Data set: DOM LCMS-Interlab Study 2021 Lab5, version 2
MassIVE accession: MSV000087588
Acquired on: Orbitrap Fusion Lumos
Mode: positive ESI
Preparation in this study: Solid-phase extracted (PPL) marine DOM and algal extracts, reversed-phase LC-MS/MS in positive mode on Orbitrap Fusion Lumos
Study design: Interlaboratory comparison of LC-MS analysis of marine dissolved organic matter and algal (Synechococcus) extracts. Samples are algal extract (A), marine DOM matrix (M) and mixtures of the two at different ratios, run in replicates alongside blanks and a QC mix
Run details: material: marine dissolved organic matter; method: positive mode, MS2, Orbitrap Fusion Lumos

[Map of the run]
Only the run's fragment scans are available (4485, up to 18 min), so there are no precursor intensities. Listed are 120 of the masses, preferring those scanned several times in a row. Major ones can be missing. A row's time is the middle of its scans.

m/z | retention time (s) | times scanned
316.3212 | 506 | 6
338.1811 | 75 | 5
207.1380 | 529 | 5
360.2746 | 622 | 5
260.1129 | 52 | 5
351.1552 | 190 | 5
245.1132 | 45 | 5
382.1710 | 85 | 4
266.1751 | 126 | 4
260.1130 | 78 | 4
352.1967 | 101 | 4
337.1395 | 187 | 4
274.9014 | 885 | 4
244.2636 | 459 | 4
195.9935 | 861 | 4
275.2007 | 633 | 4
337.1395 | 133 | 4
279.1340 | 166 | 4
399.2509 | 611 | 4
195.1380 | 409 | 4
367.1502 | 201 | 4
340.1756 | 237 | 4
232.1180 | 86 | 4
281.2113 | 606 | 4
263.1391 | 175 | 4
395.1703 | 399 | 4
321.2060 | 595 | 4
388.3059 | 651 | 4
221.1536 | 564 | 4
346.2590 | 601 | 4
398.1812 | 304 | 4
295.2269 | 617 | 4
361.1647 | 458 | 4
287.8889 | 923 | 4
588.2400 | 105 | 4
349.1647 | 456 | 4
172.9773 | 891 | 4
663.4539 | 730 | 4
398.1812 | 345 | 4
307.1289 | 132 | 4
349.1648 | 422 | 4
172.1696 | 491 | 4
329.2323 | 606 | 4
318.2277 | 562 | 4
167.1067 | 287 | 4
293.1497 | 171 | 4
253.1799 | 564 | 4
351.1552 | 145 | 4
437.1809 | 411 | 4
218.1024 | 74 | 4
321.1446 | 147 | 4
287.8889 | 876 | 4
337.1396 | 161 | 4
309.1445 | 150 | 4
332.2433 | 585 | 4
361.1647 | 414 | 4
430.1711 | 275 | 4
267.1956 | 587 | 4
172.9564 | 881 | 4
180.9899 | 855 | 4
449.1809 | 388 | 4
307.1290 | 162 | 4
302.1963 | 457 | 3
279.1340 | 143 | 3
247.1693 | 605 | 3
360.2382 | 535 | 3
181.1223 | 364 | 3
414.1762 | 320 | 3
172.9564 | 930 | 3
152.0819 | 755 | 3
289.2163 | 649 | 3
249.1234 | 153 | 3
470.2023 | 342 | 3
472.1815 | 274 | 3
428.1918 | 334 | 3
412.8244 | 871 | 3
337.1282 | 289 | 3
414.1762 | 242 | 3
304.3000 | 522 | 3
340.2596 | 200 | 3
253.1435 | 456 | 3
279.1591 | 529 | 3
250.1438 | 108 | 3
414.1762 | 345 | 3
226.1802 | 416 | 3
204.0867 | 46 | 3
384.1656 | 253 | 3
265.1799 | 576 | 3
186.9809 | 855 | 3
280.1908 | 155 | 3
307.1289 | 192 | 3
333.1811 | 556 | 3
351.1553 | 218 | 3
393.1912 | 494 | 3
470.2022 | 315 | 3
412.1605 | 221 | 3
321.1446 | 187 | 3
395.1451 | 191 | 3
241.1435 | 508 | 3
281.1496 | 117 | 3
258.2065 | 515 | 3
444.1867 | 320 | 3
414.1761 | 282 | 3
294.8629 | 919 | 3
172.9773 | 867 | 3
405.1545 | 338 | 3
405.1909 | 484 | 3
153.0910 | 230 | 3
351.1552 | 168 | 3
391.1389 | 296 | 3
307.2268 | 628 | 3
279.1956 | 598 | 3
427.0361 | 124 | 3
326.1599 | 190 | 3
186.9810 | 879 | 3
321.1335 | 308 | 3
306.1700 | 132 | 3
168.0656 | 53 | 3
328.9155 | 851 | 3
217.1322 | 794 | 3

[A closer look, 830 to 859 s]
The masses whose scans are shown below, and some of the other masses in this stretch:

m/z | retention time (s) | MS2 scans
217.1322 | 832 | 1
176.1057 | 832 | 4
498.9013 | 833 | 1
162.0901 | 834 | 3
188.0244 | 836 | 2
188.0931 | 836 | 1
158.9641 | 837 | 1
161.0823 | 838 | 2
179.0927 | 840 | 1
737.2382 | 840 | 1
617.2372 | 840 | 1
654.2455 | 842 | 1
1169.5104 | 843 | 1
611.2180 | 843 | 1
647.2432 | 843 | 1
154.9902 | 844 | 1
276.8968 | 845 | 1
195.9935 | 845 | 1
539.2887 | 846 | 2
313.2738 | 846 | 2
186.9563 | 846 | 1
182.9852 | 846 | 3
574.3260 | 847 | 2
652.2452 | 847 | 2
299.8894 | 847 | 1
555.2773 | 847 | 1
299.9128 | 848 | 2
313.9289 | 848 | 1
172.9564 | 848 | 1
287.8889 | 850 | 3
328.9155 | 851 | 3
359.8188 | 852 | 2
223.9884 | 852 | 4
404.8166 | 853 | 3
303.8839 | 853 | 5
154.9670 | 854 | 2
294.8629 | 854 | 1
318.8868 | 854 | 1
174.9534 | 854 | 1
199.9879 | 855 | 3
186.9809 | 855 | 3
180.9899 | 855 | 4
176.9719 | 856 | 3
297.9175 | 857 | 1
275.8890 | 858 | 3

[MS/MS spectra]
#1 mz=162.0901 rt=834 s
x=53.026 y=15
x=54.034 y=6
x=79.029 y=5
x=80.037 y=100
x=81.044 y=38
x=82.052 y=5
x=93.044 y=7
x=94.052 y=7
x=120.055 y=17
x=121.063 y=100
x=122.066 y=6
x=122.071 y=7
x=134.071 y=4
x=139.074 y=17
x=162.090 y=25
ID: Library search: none. No confident formula. By mass alone: 122.071 C6H8N3+, 120.055 C6H6N3+, 93.044 C5H5N2+, 54.034 C3H4N+.

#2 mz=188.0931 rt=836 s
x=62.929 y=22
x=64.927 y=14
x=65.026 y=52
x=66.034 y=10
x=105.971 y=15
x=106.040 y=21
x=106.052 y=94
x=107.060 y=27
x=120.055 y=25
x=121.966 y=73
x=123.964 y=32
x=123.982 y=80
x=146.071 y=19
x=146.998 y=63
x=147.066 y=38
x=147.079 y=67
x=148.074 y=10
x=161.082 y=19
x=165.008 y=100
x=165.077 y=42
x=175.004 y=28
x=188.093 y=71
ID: The ion is C9H10N5+. A better scan would help confirm this.

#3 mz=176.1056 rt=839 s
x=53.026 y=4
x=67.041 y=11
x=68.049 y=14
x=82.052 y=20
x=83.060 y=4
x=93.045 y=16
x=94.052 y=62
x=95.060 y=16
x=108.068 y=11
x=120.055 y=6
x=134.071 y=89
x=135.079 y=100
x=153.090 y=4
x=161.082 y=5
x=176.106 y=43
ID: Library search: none. No confident formula. By mass alone: 161.082 C8H9N4+, 134.071 C7H8N3+, 120.055 C6H6N3+, 68.049 C4H6N+.

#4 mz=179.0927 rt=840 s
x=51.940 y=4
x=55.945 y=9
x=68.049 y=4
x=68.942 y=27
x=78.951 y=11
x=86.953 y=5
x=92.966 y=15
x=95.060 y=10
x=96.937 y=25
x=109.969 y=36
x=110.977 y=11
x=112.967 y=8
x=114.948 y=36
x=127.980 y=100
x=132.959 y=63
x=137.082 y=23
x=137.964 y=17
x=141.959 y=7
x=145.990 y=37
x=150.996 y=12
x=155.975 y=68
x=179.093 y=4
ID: The ion is C8H11N4O+. A better scan would help confirm this. Some main peaks are unassigned, so the spectrum may be mixed.

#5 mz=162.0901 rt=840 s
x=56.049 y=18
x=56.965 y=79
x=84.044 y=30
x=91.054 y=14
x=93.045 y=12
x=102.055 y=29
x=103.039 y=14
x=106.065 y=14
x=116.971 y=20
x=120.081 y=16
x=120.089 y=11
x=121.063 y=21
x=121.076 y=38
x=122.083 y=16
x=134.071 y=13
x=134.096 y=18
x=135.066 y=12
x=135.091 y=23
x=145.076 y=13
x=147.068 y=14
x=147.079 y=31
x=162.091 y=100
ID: Likely formula C10H11NO ([M+H]+, ion C10H12NO+).

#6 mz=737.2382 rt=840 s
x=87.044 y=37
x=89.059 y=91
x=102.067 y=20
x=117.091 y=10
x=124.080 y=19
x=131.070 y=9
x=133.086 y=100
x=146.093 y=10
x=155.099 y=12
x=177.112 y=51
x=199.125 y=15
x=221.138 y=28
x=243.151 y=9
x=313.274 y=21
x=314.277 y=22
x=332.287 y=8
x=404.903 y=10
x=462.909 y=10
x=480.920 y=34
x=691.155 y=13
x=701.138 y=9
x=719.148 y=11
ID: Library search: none. No confident formula. By mass alone: 133.086 C6H13O3+, 131.070 C6H11O3+, 117.091 C6H13O2+, 89.059 C4H9O2+, 87.044 C4H7O2+.

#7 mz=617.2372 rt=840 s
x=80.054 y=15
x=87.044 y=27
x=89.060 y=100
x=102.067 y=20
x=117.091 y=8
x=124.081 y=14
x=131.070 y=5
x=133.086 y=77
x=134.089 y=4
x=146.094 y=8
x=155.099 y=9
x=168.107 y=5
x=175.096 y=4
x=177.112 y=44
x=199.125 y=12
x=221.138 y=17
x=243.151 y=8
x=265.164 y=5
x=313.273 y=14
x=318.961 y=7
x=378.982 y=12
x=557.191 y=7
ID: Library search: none. No confident formula. By mass alone: 133.086 C6H13O3+, 131.070 C6H11O3+, 117.091 C6H13O2+, 89.060 C4H9O2+, 87.044 C4H7O2+.

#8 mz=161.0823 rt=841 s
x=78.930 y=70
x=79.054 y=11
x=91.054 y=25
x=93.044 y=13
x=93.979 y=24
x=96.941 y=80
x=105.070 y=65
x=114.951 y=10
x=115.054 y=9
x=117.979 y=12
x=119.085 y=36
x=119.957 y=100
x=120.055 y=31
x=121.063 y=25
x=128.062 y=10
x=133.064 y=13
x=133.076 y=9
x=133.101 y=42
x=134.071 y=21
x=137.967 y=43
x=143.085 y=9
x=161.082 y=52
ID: The ion is C8H9N4+. A better scan would help confirm this.

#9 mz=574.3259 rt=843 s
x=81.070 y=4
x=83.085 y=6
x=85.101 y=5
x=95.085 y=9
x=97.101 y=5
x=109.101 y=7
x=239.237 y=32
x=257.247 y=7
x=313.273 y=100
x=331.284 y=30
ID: A weak lead: SQMG 16:0, C25H48O11S, [M+NH4]+.
Peak formulas, by exact mass: m/z 81.070 C6H9+; m/z 83.085 C6H11+; m/z 85.101 C6H13+; m/z 95.085 C7H11+; m/z 97.101 C7H13+; m/z 109.101 C8H13+; m/z 239.237 C16H31O+; m/z 257.247 C16H33O2+; m/z 313.273 C19H37O3+; m/z 331.284 C19H39O4+

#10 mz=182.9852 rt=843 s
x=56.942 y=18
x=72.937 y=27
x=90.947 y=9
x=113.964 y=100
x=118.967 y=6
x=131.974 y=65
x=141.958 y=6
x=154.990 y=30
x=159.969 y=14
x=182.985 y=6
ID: Reads as inorganic or metal-containing ion.

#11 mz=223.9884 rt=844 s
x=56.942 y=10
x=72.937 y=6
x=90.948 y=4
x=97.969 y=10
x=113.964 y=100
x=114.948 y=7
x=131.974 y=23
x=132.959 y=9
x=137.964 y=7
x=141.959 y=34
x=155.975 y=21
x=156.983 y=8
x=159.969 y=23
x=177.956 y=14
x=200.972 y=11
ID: Reads as inorganic or metal-containing ion.

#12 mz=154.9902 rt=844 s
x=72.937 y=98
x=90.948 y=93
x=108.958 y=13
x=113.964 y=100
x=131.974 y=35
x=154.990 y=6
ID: Reads as inorganic or metal-containing ion.

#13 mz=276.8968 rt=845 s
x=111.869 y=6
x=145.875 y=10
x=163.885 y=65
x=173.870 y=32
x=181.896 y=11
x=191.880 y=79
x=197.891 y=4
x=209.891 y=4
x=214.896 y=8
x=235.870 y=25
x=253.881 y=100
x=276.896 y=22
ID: Reads as inorganic or metal-containing ion.

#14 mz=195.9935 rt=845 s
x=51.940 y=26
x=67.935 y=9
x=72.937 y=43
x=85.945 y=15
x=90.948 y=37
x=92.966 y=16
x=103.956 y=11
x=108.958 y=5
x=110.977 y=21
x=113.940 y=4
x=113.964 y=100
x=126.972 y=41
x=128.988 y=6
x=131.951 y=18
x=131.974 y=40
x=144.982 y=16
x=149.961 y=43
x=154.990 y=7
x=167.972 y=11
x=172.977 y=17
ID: Reads as inorganic or metal-containing ion.

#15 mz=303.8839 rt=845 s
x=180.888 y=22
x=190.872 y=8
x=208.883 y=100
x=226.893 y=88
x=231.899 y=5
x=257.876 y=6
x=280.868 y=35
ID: Reads as inorganic or metal-containing ion.

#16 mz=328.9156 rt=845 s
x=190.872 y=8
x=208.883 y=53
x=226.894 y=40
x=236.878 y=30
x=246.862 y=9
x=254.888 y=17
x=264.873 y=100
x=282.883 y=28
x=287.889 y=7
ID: Reads as inorganic or metal-containing ion.

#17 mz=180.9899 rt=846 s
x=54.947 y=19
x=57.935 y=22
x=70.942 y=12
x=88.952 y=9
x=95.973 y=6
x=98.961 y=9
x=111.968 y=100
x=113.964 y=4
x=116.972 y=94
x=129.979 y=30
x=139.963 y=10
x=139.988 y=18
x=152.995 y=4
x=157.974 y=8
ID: Reads as inorganic or metal-containing ion.

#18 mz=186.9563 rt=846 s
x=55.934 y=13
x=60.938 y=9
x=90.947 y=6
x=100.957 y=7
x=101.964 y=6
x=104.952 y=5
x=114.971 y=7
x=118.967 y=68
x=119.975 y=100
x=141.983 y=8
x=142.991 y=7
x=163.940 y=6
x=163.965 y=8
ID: Reads as inorganic or metal-containing ion.

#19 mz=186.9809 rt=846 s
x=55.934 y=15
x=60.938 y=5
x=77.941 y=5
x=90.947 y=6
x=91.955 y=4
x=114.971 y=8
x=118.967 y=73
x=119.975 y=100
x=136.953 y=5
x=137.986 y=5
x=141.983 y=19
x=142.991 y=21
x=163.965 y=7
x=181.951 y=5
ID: Reads as inorganic or metal-containing ion.

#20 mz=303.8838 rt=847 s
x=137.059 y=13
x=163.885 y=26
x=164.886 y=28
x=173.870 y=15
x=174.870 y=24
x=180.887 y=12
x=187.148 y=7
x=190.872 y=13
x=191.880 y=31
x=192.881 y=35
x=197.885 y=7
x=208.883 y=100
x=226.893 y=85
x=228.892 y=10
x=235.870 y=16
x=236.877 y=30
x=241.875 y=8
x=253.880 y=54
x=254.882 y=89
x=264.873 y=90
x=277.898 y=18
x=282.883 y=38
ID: Reads as inorganic or metal-containing ion.

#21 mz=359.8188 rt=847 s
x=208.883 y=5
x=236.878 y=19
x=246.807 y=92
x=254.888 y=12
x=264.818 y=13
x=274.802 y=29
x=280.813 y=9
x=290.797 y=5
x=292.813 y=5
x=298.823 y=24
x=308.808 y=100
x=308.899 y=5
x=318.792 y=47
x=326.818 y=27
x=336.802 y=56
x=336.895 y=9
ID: Reads as inorganic or metal-containing ion.

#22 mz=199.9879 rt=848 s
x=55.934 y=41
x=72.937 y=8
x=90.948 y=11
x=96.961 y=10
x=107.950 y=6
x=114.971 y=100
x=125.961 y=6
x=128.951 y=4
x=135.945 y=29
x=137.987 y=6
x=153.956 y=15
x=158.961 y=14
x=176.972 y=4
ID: Reads as inorganic or metal-containing ion.

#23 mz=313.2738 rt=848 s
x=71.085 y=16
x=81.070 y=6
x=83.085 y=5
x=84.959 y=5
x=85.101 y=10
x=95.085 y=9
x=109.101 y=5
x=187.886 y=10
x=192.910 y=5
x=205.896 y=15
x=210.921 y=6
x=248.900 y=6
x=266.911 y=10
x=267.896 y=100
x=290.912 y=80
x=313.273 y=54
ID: Tentative composition C19H37O3+. Some main peaks are unassigned, so the spectrum may be mixed.

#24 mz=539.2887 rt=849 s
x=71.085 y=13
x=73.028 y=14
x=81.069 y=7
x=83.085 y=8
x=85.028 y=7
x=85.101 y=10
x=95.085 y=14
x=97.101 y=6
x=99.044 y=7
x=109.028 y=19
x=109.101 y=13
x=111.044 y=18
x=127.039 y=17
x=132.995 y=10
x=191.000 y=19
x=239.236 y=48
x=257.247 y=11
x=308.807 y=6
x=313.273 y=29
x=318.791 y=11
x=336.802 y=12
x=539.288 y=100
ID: Comes out with scan 9, and together they fit one molecule, C25H48O11S, as [M+NH4]+ there and [M+H-H2O]+ here. That would make the ion C25H47O10S+.
Peak formulas, by exact mass: m/z 71.085 C5H11+; m/z 73.028 C3H5O2+; m/z 81.069 C6H9+; m/z 83.085 C6H11+; m/z 85.028 C4H5O2+; m/z 85.101 C6H13+; m/z 95.085 C7H11+; m/z 97.101 C7H13+; m/z 99.044 C5H7O2+; m/z 109.028 C6H5O2+; m/z 109.101 C8H13+; m/z 111.044 C6H7O2+; m/z 127.039 C6H7O3+; m/z 132.995 C4H5O3S+; m/z 191.000 C6H7O5S+; m/z 239.236 C16H31O+; m/z 257.247 C16H33O2+; m/z 313.273 C19H37O3+; m/z 539.288 C25H47O10S+ precursor

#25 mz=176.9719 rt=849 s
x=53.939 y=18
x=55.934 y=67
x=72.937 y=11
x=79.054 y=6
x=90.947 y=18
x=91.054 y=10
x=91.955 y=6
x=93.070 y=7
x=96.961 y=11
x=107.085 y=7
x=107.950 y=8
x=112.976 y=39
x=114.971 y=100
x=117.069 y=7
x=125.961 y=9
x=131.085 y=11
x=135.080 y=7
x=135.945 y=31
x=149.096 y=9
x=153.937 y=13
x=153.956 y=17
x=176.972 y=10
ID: Reads as inorganic or metal-containing ion.

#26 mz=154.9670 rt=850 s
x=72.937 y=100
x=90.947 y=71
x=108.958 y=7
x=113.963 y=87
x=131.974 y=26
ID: Reads as inorganic or metal-containing ion.

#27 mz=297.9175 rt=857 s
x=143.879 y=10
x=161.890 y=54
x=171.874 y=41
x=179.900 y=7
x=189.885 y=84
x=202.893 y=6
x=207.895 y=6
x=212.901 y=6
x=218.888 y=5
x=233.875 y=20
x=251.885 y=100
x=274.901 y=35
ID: Reads as inorganic or metal-containing ion.

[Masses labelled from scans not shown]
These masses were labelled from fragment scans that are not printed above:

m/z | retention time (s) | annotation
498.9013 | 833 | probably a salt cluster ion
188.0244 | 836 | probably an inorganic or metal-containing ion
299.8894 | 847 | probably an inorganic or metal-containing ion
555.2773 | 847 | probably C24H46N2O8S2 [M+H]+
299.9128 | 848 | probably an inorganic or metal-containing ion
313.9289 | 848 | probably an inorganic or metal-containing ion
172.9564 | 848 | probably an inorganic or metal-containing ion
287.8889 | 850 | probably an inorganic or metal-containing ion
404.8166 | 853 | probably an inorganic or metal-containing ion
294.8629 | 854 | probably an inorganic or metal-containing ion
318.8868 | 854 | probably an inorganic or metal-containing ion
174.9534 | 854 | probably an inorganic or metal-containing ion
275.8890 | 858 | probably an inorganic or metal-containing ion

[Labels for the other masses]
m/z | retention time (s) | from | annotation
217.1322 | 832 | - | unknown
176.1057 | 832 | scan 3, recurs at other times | unknown (perhaps background, or a peak's tail)
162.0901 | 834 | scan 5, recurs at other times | probably C10H11NO [M+H]+ (perhaps background, or a peak's tail)
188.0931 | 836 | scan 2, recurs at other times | probably C9H10N5+ (perhaps background, or a peak's tail)
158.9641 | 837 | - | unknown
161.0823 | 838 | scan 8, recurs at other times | probably C8H9N4+ (perhaps background, or a peak's tail)
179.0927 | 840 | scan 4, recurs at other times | probably C8H11N4O+ (the spectrum may be mixed) (perhaps background, or a peak's tail)
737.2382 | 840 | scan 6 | unknown
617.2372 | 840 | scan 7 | unknown
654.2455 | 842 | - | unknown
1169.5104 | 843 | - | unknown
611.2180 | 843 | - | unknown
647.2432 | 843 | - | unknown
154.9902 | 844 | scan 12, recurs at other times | probably an inorganic or metal-containing ion (perhaps background, or a peak's tail)
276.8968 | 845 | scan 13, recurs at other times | probably an inorganic or metal-containing ion (perhaps background, or a peak's tail)
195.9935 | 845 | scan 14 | probably an inorganic or metal-containing ion
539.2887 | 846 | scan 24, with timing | probably [M+H-H2O]+ of the molecule that gives 574.3260 (tentatively SQMG 16:0)
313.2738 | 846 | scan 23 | tentatively C19H37O3+ (the spectrum may be mixed)
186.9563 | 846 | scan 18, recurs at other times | probably an inorganic or metal-containing ion (perhaps background, or a peak's tail)
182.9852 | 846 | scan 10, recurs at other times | probably an inorganic or metal-containing ion (perhaps background, or a peak's tail)
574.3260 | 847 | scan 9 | tentatively SQMG 16:0, C25H48O11S [M+NH4]+
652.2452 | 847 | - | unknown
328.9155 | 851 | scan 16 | probably an inorganic or metal-containing ion
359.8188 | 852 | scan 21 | probably an inorganic or metal-containing ion
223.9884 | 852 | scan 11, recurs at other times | probably an inorganic or metal-containing ion (perhaps background, or a peak's tail)
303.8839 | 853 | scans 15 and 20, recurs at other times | probably an inorganic or metal-containing ion (perhaps background, or a peak's tail)
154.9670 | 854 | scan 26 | probably an inorganic or metal-containing ion
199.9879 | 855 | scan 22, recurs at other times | probably an inorganic or metal-containing ion (perhaps background, or a peak's tail)
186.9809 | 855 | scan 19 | probably an inorganic or metal-containing ion
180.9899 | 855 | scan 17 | probably an inorganic or metal-containing ion
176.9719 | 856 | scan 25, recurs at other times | probably an inorganic or metal-containing ion (perhaps background, or a peak's tail)
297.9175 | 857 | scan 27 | probably an inorganic or metal-containing ion

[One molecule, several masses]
- At 847 s, 2 masses probably come from one molecule, tentatively SQMG 16:0 (C25H48O11S): 574.3260 [M+NH4]+ and 539.2887 [M+H-H2O]+.